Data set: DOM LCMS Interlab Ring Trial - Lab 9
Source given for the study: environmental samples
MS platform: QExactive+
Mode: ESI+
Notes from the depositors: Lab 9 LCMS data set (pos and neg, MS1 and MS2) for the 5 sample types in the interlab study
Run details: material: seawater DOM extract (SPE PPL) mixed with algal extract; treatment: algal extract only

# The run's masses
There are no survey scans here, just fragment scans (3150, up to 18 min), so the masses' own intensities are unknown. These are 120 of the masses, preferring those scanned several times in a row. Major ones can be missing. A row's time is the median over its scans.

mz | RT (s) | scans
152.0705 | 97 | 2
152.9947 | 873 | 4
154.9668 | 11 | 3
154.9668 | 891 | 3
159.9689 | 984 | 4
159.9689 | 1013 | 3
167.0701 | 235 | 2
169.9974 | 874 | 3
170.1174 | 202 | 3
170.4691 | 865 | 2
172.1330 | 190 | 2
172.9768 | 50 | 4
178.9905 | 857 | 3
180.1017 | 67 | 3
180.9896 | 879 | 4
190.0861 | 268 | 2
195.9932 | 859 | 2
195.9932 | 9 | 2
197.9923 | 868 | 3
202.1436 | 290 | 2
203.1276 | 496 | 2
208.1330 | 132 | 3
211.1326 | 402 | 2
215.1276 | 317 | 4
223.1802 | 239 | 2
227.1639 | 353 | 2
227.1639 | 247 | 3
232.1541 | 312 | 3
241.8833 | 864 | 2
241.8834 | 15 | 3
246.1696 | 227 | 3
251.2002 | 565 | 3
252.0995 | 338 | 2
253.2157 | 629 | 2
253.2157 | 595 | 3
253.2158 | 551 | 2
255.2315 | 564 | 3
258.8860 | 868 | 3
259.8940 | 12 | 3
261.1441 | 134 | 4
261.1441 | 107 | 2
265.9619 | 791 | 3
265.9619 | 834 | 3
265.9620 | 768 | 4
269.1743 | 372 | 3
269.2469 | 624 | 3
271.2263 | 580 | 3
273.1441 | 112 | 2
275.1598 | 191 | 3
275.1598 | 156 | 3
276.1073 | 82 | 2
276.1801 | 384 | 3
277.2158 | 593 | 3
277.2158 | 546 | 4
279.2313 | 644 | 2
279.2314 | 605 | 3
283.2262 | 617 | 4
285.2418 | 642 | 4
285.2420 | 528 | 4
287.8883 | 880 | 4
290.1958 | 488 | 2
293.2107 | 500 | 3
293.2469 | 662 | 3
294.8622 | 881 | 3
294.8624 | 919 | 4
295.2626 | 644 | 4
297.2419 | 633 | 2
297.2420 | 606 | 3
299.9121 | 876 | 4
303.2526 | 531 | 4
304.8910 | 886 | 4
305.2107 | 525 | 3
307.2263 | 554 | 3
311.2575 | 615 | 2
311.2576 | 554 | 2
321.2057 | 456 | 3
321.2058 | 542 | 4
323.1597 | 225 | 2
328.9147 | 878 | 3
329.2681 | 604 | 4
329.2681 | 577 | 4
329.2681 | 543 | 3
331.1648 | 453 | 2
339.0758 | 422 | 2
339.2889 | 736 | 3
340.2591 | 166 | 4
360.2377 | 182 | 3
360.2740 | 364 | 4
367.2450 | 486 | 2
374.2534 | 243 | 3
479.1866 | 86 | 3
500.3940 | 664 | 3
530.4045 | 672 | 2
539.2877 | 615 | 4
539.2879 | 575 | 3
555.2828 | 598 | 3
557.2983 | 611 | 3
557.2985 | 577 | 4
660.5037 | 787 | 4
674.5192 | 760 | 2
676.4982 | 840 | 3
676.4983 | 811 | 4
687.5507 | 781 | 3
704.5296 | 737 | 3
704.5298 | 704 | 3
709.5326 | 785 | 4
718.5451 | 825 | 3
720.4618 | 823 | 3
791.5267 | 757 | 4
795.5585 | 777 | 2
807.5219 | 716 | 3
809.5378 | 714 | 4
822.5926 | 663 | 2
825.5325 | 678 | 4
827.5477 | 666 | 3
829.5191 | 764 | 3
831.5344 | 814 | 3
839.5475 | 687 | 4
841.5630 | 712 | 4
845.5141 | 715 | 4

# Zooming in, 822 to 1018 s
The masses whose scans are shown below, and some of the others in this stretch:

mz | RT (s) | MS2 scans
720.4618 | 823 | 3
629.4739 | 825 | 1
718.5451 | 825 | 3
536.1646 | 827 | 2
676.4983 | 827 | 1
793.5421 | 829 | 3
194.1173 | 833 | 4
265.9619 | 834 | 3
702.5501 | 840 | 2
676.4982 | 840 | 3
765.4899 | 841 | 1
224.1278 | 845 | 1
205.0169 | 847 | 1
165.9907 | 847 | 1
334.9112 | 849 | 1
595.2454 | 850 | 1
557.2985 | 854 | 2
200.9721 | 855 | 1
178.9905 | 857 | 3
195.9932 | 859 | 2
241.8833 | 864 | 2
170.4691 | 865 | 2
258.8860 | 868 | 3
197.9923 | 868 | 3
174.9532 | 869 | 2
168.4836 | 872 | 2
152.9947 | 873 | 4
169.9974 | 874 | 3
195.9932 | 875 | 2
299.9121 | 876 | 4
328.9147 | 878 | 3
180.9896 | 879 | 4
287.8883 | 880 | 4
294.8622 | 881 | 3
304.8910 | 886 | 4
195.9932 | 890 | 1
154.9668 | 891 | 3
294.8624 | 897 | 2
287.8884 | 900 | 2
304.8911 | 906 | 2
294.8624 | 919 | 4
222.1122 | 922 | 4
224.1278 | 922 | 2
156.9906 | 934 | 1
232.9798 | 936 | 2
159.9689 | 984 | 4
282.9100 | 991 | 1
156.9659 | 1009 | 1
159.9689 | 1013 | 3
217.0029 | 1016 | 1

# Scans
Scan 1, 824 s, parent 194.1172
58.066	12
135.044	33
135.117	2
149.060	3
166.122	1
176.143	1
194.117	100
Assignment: The ion is C11H16NO2+.
Peaks:
- 194.117 precursor
- 149.060 C9H9O2+ (C2H7N lost)
- 135.117 C10H15+ (CHNO2 lost)
- 135.044 C8H7O2+ (C3H9N lost)
- 58.066 C3H8N+

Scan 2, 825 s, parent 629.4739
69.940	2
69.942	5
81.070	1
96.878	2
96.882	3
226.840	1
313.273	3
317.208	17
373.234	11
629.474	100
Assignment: The ion is C37H66NaO6+.

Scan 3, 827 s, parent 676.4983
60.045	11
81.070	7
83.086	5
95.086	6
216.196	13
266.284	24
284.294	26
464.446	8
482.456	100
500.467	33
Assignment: Likely formula C36H69NO10 ([M+H]+, ion C36H70NO10+).
Structure candidates for C36H69NO10 [M+H]+, most likely first:
- CCCCCCCCCCCCCCCC(O)C(COC1OC(C(=O)O)C(O)C(O)C1O)NC(=O)C(O)CCCCCCCCCC (in silico), p=19%
- something else, p=81%
Peaks:
- 500.467 C30H62NO4+
- 482.456 C30H60NO3+
- 464.446 C30H58NO2+
- 284.294 C18H38NO+
- 266.284 C18H36N+
- 216.196 C12H26NO2+
- 95.086 C7H11+
- 83.086 C6H11+
- 81.070 C6H9+
- 60.045 C2H6NO+

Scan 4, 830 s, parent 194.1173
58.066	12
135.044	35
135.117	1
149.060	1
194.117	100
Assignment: Likely formula C11H15NO2 ([M+H]+, ion C11H16NO2+).
Structure candidates for C11H15NO2 [M+H]+, most likely first:
- 1,3-Benzodioxolylbutanamine, CCC(N)Cc1ccc2c(c1)OCO2, p=14%
- something else, p=86%
Peaks:
- 194.117 precursor
- 135.044 C8H7O2+ (C3H9N lost)
- 58.066 C3H8N+

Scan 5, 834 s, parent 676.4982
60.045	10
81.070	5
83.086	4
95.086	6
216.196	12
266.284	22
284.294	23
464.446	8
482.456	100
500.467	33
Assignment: Likely formula C36H69NO10 ([M+H]+, ion C36H70NO10+).
Structure candidates for C36H69NO10 [M+H]+, most likely first:
- CCCCCCCCCCCCCCCC(O)C(COC1OC(C(=O)O)C(O)C(O)C1O)NC(=O)C(O)CCCCCCCCCC (in silico), p=19%
- something else, p=81%
Peaks:
- 500.467 C30H62NO4+
- 482.456 C30H60NO3+
- 464.446 C30H58NO2+
- 284.294 C18H38NO+
- 266.284 C18H36N+
- 216.196 C12H26NO2+
- 95.086 C7H11+
- 81.070 C6H9+
- 60.045 C2H6NO+

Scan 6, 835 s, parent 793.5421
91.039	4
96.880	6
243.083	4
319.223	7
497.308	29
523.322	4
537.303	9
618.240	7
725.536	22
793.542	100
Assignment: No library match. No formula scored well. By mass alone: 91.039 C3H7O3+.

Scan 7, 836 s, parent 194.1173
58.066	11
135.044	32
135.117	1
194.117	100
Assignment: Likely formula C11H15NO2 ([M+H]+, ion C11H16NO2+).
Structure candidates for C11H15NO2 [M+H]+, most likely first:
- 1,3-Benzodioxolylbutanamine, CCC(N)Cc1ccc2c(c1)OCO2, p=14%
- 3-[[ethyl(methyl)amino]methyl]benzoic acid, CCN(C)Cc1cccc(C(=O)O)c1, p=5%
- something else, p=81%
Peaks:
- 194.117 precursor
- 135.044 C8H7O2+ (C3H9N lost)
- 58.066 C3H8N+

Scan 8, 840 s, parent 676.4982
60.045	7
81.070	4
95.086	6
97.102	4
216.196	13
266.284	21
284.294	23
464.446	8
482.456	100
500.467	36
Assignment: Likely formula C36H69NO10 ([M+H]+, ion C36H70NO10+).
Structure candidates for C36H69NO10 [M+H]+, most likely first:
- CCCCCCCCCCCCCCCC(O)C(COC1OC(C(=O)O)C(O)C(O)C1O)NC(=O)C(O)CCCCCCCCCC (in silico), p=19%
- something else, p=81%
Peaks:
- 500.467 C30H62NO4+
- 482.456 C30H60NO3+
- 464.446 C30H58NO2+
- 284.294 C18H38NO+
- 266.284 C18H36N+
- 216.196 C12H26NO2+
- 97.102 C7H13+
- 95.086 C7H11+
- 81.070 C6H9+
- 60.045 C2H6NO+

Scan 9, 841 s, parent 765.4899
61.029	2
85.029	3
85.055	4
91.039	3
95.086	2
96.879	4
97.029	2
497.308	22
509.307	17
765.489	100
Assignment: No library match. No formula scored well. By mass alone: 97.029 C5H5O2+, 95.086 C7H11+, 91.039 C3H7O3+, 85.029 C4H5O2+.

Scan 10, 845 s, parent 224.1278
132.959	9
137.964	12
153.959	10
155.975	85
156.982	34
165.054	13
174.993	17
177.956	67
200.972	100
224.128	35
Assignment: Ion formula probably C12H18NO3+. This spectrum alone may not be enough to confirm it. Some main peaks are unassigned, so the spectrum may be mixed.

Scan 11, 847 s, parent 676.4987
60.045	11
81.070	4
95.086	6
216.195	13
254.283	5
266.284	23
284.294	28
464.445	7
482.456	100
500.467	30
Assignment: Likely formula C36H69NO10 ([M+H]+, ion C36H70NO10+).
Structure candidates for C36H69NO10 [M+H]+, most likely first:
- CCCCCCCCCCCCCCCC(O)C(COC1OC(C(=O)O)C(O)C(O)C1O)NC(=O)C(O)CCCCCCCCCC (in silico), p=19%
- something else, p=81%
Peaks:
- 500.467 C30H62NO4+
- 482.456 C30H60NO3+
- 284.294 C18H38NO+
- 266.284 C18H36N+
- 216.195 C12H26NO2+
- 95.086 C7H11+
- 81.070 C6H9+
- 60.045 C2H6NO+

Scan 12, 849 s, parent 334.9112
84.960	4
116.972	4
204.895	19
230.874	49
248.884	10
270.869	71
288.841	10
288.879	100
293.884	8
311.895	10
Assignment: Reads as inorganic or metal-containing ion.

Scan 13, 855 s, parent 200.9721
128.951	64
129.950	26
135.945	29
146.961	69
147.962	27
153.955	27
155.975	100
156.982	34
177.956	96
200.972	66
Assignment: Probably not a sample metabolite as such: iron adduct ion, FeC6H6N2ONa+.

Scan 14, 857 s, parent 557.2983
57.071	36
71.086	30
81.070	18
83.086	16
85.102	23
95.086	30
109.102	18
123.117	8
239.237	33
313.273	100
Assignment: Likely the lipid SQMG 16:0 (C25H48O11S, [M+H]+).
Peaks:
- 313.273 C19H37O3+
- 239.237 C16H31O+
- 123.117 C9H15+
- 109.102 C8H13+
- 95.086 C7H11+
- 85.102 C6H13+
- 83.086 C6H11+
- 81.070 C6H9+
- 71.086 C5H11+
- 57.071 C4H9+

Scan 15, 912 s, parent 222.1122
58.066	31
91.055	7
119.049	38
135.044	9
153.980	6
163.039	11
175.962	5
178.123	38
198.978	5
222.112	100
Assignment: The ion is C12H16NO3+.
Structure candidates for C12H16NO3 [M]+, most likely first:
- C[N+](C)(C)CC(=O)c1ccc(C(=O)O)cc1 (in silico), p=9%
- C[N+](C)(C)C(C(=O)O)C(=O)c1ccccc1 (in silico), p=7%
- something else, p=84%
Peaks:
- 222.112 precursor
- 178.123 C11H16NO+ (CO2 lost)
- 163.039 C9H7O3+ (C3H9N lost)
- 135.044 C8H7O2+ (C4H9NO lost)
- 119.049 C8H7O+
- 91.055 C7H7+
- 58.066 C3H8N+

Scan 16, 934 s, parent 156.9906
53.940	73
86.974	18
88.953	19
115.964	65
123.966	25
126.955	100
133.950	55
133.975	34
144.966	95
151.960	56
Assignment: Reads as inorganic or metal-containing ion.

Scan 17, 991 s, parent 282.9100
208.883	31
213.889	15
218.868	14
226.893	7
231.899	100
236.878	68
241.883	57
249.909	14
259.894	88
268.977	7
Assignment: Reads as inorganic or metal-containing ion.

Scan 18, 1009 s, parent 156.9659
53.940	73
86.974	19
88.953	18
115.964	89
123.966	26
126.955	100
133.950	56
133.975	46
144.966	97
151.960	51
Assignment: Reads as inorganic or metal-containing ion.

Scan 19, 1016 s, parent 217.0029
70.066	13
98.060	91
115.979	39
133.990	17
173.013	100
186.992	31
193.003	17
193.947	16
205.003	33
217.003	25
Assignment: Probably not a sample metabolite as such: iron adduct ion, FeC6H11NO4+.

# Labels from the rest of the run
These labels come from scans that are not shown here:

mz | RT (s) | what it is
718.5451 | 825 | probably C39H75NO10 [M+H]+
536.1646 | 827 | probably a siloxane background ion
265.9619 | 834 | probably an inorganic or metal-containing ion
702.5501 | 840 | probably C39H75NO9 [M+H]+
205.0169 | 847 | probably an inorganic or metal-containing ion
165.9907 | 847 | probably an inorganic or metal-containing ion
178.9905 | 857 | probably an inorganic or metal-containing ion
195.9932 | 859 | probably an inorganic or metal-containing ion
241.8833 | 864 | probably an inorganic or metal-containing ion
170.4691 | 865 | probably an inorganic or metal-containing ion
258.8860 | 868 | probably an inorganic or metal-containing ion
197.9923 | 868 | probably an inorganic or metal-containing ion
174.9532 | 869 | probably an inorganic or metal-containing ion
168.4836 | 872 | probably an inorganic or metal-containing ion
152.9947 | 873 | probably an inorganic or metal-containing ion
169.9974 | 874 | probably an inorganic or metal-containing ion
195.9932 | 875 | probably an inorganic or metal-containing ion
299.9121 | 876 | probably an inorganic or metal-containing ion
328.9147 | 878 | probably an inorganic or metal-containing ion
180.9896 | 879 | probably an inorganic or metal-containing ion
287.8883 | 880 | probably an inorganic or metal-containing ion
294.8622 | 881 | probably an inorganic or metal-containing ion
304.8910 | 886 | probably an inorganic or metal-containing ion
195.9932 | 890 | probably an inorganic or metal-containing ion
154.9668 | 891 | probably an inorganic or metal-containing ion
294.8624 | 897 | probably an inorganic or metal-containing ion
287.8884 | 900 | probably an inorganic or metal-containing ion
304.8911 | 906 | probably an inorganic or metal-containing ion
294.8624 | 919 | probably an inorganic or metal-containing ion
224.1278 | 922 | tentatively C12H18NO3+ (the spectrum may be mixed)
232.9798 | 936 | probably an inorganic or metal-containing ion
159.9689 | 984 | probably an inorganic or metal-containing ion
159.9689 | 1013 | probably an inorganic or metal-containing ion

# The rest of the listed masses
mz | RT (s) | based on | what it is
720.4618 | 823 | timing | probably [M+2Na-H]+ of the molecule that gives 676.4983 (C36H69NO10)
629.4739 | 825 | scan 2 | probably C37H66NaO6+
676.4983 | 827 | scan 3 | probably C36H69NO10 [M+H]+
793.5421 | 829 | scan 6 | unassigned
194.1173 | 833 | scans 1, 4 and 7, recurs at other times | probably C11H15NO2 [M+H]+ (perhaps background, or a peak's tail)
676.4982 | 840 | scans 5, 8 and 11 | probably C36H69NO10 [M+H]+
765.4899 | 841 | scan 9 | unassigned
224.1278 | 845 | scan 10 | tentatively C12H18NO3+ (the spectrum may be mixed)
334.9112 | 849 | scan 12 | probably an inorganic or metal-containing ion
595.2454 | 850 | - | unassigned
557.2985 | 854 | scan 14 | likely SQMG 16:0, C25H48O11S [M+H]+
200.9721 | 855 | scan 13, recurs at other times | probably an iron adduct ion (perhaps background, or a peak's tail)
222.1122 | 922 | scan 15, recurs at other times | C12H16NO3+ (perhaps background, or a peak's tail)
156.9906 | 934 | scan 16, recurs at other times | probably an inorganic or metal-containing ion (perhaps background, or a peak's tail)
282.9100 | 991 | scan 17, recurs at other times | probably an inorganic or metal-containing ion (perhaps background, or a peak's tail)
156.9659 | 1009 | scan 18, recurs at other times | probably an inorganic or metal-containing ion (perhaps background, or a peak's tail)
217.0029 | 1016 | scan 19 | probably an iron adduct ion

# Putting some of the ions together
- At 827 s, 2 masses probably come from one molecule, C36H69NO10: 676.4983 [M+H]+ and 720.4618 [M+2Na-H]+.